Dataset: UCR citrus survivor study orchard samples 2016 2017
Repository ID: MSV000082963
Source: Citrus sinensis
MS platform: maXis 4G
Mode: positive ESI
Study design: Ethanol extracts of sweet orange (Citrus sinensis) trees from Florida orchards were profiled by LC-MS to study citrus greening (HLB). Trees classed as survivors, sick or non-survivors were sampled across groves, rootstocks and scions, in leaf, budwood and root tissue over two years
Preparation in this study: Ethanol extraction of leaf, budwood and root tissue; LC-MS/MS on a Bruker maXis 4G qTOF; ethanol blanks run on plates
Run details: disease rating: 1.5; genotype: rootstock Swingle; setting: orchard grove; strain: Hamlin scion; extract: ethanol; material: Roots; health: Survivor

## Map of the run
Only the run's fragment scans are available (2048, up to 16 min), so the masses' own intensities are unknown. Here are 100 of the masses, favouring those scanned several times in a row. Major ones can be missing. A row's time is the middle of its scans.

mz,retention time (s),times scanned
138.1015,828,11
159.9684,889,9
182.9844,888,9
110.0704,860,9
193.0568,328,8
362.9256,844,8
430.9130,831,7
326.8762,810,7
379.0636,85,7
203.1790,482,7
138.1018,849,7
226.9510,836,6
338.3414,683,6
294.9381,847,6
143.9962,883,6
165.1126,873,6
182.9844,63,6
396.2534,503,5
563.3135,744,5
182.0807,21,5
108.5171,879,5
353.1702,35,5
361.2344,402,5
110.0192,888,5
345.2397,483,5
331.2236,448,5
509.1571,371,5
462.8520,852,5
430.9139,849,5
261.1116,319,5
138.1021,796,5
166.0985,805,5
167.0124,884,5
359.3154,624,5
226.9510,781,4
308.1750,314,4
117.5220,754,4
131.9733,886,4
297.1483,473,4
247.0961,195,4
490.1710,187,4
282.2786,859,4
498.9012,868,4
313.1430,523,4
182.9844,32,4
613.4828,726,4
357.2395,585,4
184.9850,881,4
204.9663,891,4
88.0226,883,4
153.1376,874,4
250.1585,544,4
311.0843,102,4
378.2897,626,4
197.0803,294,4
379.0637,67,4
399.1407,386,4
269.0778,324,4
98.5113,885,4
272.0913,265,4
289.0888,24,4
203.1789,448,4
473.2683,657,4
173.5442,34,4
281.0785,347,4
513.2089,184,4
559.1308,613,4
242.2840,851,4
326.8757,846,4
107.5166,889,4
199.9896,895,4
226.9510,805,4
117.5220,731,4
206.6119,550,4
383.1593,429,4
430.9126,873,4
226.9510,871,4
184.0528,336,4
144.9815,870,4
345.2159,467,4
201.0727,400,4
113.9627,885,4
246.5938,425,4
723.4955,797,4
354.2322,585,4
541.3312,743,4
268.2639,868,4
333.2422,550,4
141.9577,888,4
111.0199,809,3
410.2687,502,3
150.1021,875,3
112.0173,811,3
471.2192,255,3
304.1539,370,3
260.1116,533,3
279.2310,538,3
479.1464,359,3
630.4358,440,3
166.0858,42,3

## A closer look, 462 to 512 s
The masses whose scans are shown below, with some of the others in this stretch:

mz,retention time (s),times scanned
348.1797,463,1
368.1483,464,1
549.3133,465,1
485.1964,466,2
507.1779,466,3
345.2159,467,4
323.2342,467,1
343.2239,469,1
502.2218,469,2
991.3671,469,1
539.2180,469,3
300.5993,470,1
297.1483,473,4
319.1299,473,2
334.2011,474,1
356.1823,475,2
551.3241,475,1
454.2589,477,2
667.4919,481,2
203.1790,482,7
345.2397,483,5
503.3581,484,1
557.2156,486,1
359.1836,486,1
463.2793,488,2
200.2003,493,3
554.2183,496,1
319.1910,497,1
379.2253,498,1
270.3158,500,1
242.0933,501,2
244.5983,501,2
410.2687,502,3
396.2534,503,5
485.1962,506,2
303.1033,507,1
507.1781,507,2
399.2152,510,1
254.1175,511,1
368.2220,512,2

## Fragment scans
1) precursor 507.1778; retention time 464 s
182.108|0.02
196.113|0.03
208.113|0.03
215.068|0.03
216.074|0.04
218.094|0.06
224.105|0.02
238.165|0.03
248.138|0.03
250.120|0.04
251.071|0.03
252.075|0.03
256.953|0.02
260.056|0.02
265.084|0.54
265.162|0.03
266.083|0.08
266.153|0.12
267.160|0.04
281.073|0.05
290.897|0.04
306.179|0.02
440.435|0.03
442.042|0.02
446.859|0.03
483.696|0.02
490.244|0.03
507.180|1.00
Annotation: Tentative composition C30H28NaO6+. This scan alone may not settle the call.
Peak assignments:
215.068 C11H12NaO3+
251.071 C16H11O3+
507.180 C30H28NaO6+ (precursor)

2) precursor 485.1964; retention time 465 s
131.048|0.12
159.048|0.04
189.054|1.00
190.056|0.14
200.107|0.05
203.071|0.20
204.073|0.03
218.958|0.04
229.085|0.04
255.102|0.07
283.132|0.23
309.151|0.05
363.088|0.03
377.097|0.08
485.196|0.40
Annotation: C30H29O6+; most likely C30H28O6 as [M+H]+. No structure assigned.
Structure candidates for C30H28O6 [M+H]+, most likely first:
Thamnosin, COc1cc2oc(=O)ccc2cc1C=CC1(C)CCC(C)=CC1c1cc2ccc(=O)oc2cc1OC 7%
C=C(C)C1C(c2c(OC)ccc3ccc(=O)oc23)C=C(C)CC1c1c(OC)ccc2ccc(=O)oc12 4%
COc1ccc2ccc(=O)oc2c1C=CC1(C)CCC(C)=CC1c1c(OC)ccc2ccc(=O)oc12 4%
other 85%
Peak assignments:
131.048 C9H7O+
189.054 C11H9O3+
203.071 C12H11O3+
229.085 C14H13O3+
255.102 C16H15O3+
283.132 C18H19O3+
309.151 C20H21O3+ (C10H8O3 lost)
485.196 C30H29O6+ (precursor)

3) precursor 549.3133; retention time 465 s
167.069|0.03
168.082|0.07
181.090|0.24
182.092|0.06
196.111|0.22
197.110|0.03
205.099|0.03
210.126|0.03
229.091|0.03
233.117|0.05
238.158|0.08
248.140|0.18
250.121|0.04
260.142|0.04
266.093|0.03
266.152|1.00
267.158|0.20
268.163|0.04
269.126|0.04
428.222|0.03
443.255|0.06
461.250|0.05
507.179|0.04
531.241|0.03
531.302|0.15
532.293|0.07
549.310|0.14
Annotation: Tentative composition C36H41N2O3+.
Peak assignments:
168.082 C12H10N+
196.111 C14H14N+
233.117 C14H17O3+
238.158 C17H20N+
260.142 C19H18N+
266.152 C18H20NO+
443.255 C30H35O3+ (C6H6N2 lost)
461.250 C33H33O2+ (C3H8N2O lost)
531.302 C36H39N2O2+ (H2O lost)
549.310 C36H41N2O3+ (precursor)

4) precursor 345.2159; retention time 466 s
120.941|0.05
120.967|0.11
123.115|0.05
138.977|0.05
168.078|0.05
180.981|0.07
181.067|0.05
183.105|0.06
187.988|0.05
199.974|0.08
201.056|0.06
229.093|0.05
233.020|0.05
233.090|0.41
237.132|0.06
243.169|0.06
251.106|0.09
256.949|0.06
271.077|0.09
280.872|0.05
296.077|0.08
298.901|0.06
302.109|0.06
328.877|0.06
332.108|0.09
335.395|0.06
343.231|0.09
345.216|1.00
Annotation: Tentative composition C16H35NaO4P+. This scan alone may not settle the call.

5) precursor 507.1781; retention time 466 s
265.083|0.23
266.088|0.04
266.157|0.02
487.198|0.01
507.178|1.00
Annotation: Elutes with scan 2, and together they fit one molecule, C30H28O6, as [M+H]+ there and [M+Na]+ here. That would make the ion C30H28NaO6+.

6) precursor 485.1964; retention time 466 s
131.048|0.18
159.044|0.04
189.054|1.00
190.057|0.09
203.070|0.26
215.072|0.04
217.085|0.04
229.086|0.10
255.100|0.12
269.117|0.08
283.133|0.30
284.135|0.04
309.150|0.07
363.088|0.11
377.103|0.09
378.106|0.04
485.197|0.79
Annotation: C30H29O6+; most likely C30H28O6 as [M+H]+. No structure assigned.
Peak assignments:
131.048 C9H7O+
189.054 C11H9O3+
203.070 C12H11O3+
229.086 C14H13O3+
255.100 C16H15O3+
269.117 C17H17O3+
283.133 C18H19O3+
309.150 C20H21O3+ (C10H8O3 lost)
363.088 C21H15O6+ (C9H14 lost)
377.103 C22H17O6+ (C8H12 lost)
485.197 C30H29O6+ (precursor)

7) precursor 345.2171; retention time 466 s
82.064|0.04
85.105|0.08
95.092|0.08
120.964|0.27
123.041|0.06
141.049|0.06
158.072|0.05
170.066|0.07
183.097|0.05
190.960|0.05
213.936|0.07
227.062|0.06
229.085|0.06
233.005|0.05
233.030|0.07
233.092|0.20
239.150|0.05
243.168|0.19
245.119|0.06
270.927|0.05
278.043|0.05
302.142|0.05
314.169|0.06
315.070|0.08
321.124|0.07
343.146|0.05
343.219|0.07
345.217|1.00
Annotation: Tentative composition C16H35NaO4P+. This scan alone may not settle the call.

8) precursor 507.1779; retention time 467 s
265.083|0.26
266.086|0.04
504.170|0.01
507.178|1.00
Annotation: Appears at about the same time as scan 2, and together they fit one molecule, C30H28O6, as [M+H]+ there and [M+Na]+ here. That would make the ion C30H28NaO6+.
Peak assignments:
265.083 C15H14NaO3+
507.178 C30H28NaO6+ (precursor)

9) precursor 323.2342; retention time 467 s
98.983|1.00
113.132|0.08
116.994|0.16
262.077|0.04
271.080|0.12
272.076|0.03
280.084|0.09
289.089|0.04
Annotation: Tentatively Bis(2-ethylhexyl) phosphate, CCCCC(CC)COP(=O)(O)OCC(CC)CCCC (C16H35O4P, [M+H]+).
Structure candidates for C16H35O4P [M+H]+, most likely first:
Bis(2-ethylhexyl) phosphate, CCCCC(CC)COP(=O)(O)OCC(CC)CCCC 59%
other 41%
Peak assignments:
98.983 H4O4P+
113.132 C8H17+

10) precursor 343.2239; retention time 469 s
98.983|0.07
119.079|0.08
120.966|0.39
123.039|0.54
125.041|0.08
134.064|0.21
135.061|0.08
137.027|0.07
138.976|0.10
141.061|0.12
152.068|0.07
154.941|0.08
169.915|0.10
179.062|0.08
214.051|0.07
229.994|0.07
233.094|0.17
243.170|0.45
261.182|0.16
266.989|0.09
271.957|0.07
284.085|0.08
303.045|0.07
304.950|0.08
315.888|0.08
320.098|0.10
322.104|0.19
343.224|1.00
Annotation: Tentative composition C20H32NaO3+. This scan alone may not settle the call. Much of the strong signal is not assigned to this ion.

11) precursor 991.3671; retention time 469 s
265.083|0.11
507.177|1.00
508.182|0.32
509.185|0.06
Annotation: Elutes with scan 2, and the two masses fit one molecule, C30H28O6, as [M+H]+ there and [2M+Na]+ here. So this ion is probably C60H56NaO12+.
Peak assignments:
265.083 C15H14NaO3+

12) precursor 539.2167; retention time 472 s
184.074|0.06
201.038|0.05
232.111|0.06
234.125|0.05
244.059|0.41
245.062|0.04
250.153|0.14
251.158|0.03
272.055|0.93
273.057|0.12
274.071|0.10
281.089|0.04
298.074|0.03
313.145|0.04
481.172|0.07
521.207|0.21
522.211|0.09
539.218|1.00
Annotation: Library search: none. Formula candidates: C32H31N2O6+, score 0.62; C24H35N4O8S+, score 0.12. Top candidate: [M+H]+ of C32H30N2O6. Under C32H31N2O6+: peaks explained: 521.207 C32H29N2O5+, 481.172 C29H25N2O5+, 274.071 C14H12NO5+, 272.055 C14H10NO5+, 244.059 C13H10NO4+, 232.111 C17H14N+, 201.038 C8H9O6+. Neutral losses: H2O to 521.207.

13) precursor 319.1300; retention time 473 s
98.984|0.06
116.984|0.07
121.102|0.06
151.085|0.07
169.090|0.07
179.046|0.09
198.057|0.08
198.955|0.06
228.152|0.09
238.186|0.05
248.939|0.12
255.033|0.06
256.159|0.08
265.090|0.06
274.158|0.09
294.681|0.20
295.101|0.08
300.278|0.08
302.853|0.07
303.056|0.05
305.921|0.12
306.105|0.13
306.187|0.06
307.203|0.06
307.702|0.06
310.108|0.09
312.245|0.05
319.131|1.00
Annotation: Ion formula C19H20NaO3+; adduct and structure open. This ion alone may not settle the call.

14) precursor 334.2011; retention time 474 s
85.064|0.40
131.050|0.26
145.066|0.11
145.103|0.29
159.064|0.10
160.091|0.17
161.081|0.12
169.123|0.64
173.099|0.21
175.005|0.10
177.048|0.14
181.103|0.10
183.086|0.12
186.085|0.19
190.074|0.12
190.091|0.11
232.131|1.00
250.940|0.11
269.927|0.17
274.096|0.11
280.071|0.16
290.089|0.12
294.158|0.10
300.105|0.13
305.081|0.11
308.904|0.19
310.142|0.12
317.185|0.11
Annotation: Tentative composition C19H28NO4+. Much of the strong signal is not assigned to this ion.

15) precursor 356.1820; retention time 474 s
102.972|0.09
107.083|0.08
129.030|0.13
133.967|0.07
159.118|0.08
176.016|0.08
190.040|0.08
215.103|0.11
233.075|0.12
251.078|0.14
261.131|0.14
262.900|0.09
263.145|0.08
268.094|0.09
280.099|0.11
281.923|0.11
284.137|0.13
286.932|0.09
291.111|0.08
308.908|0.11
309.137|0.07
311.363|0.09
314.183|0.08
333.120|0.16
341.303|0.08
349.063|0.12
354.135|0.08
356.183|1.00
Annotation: Tentative composition C19H27NNaO4+. This ion alone may not settle the call.

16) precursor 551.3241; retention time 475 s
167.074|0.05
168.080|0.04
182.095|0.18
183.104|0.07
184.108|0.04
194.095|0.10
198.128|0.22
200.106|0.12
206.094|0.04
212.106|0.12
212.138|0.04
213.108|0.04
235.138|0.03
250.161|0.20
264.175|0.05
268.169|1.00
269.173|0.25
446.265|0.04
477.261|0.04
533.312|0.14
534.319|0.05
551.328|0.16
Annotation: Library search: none. Formula candidates: C31H43N4O5+, score 0.10. Neutral losses: H2O to 533.312.

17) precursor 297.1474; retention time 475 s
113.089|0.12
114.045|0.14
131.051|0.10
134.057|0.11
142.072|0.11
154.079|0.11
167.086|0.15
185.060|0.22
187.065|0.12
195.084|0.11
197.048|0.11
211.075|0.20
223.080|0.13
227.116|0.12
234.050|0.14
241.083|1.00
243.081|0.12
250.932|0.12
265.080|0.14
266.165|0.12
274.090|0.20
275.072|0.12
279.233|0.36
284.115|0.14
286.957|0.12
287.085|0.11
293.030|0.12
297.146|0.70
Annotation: Tentative composition C19H21O3+. This scan alone may not settle the call. Much of the strong signal is not assigned to this ion.

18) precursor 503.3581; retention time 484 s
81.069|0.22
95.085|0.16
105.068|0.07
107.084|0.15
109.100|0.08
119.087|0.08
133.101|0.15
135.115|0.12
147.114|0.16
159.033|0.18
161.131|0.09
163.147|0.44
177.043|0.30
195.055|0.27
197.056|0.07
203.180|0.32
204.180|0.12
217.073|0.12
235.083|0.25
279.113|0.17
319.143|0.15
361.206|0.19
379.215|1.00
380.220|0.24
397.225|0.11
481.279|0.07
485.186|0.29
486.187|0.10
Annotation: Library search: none. No confident formula. Low-mass fragments fit 133.101 C10H13+, 95.085 C7H11+.

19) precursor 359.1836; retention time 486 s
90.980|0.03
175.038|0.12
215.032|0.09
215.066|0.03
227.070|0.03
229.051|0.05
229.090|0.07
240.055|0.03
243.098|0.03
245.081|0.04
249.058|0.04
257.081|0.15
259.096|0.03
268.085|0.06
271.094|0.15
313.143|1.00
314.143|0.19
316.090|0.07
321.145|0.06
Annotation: C21H27O5+; most likely C21H26O5 as [M+H]+. No structure assigned.
Peak assignments:
175.038 C10H7O3+ (C11H20O2 lost)
215.032 C12H7O4+ (C9H20O lost)
229.051 C13H9O4+ (C8H18O lost)
257.081 C15H13O4+ (C6H14O lost)
271.094 C16H15O4+ (C5H12O lost)
313.143 C19H21O4+ (C2H6O lost)

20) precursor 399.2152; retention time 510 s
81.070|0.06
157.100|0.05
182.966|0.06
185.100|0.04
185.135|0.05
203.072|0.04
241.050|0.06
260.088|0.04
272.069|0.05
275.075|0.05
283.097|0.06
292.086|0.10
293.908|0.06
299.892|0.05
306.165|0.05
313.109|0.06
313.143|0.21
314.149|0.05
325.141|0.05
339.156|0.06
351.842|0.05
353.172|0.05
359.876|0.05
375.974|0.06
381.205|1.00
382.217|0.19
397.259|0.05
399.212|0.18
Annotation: Tentative composition C24H31O5+.
Peak assignments:
81.070 C6H9+
157.100 C12H13+
203.072 C12H11O3+ (C12H20O2 lost)
241.050 C14H9O4+ (C10H22O lost)
283.097 C17H15O4+ (C7H16O lost)
313.109 C18H17O5+ (C6H14 lost)
313.143 C19H21O4+ (C5H10O lost)
325.141 C20H21O4+ (C4H10O lost)
339.156 C21H23O4+ (C3H8O lost)
353.172 C22H25O4+ (C2H6O lost)
381.205 C24H29O4+ (H2O lost)
399.212 C24H31O5+ (precursor)

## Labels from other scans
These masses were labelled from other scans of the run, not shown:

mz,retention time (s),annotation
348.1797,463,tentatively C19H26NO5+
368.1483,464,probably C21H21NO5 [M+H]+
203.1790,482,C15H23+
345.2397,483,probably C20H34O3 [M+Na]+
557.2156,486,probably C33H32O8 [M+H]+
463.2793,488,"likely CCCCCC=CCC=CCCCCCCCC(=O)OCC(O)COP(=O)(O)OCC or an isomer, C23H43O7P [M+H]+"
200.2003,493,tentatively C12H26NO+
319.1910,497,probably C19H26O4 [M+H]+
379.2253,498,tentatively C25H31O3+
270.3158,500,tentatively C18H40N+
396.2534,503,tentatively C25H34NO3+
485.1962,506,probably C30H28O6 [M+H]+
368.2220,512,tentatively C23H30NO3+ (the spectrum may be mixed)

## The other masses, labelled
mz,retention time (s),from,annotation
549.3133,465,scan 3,tentatively C36H41N2O3+
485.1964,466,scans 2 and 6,probably C30H28O6 [M+H]+
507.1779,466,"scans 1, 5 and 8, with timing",probably [M+Na]+ of the molecule that gives 485.1964 (C30H28O6)
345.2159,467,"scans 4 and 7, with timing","probably [M+Na]+ of the molecule that gives 323.2342 (tentatively Bis(2-ethylhexyl) phosphate), usually a lab contaminant"
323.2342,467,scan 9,"tentatively Bis(2-ethylhexyl) phosphate, C16H35O4P [M+H]+, usually a lab contaminant"
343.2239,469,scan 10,tentatively C20H32NaO3+ (the spectrum may be mixed)
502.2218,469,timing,probably [M+NH4]+ of the molecule that gives 485.1964 (C30H28O6)
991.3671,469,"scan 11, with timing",probably [2M+Na]+ of the molecule that gives 485.1964 (C30H28O6)
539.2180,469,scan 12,unknown
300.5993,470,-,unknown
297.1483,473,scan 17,tentatively C19H21O3+ (the spectrum may be mixed)
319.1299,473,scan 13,probably C19H20NaO3+
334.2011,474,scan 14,tentatively C19H28NO4+ (the spectrum may be mixed)
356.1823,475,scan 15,tentatively C19H27NNaO4+
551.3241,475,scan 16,unknown
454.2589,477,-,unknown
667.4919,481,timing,probably [2M+Na]+ of the molecule that gives 345.2397 (C20H34O3)
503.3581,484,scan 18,unknown
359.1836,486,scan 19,probably C21H26O5 [M+H]+
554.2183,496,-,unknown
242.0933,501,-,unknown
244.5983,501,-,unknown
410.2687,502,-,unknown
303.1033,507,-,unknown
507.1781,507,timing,probably [M+Na]+ of the molecule that gives 485.1962 (C30H28O6)
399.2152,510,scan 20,tentatively C24H31O5+
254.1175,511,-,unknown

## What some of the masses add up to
- At 466 s, 4 masses probably come from one molecule, C30H28O6: 485.1964 [M+H]+, 507.1779 [M+Na]+, 502.2218 [M+NH4]+ and 991.3671 [2M+Na]+.
- At 467 s, 2 masses probably come from one molecule, tentatively Bis(2-ethylhexyl) phosphate (C16H35O4P), usually a lab contaminant: 323.2342 [M+H]+ and 345.2159 [M+Na]+.
- At 483 s, 2 masses probably come from one molecule, C20H34O3: 345.2397 [M+Na]+ and 667.4919 [2M+Na]+.
- At 506 s, 2 masses probably come from one molecule, C30H28O6: 485.1962 [M+H]+ and 507.1781 [M+Na]+.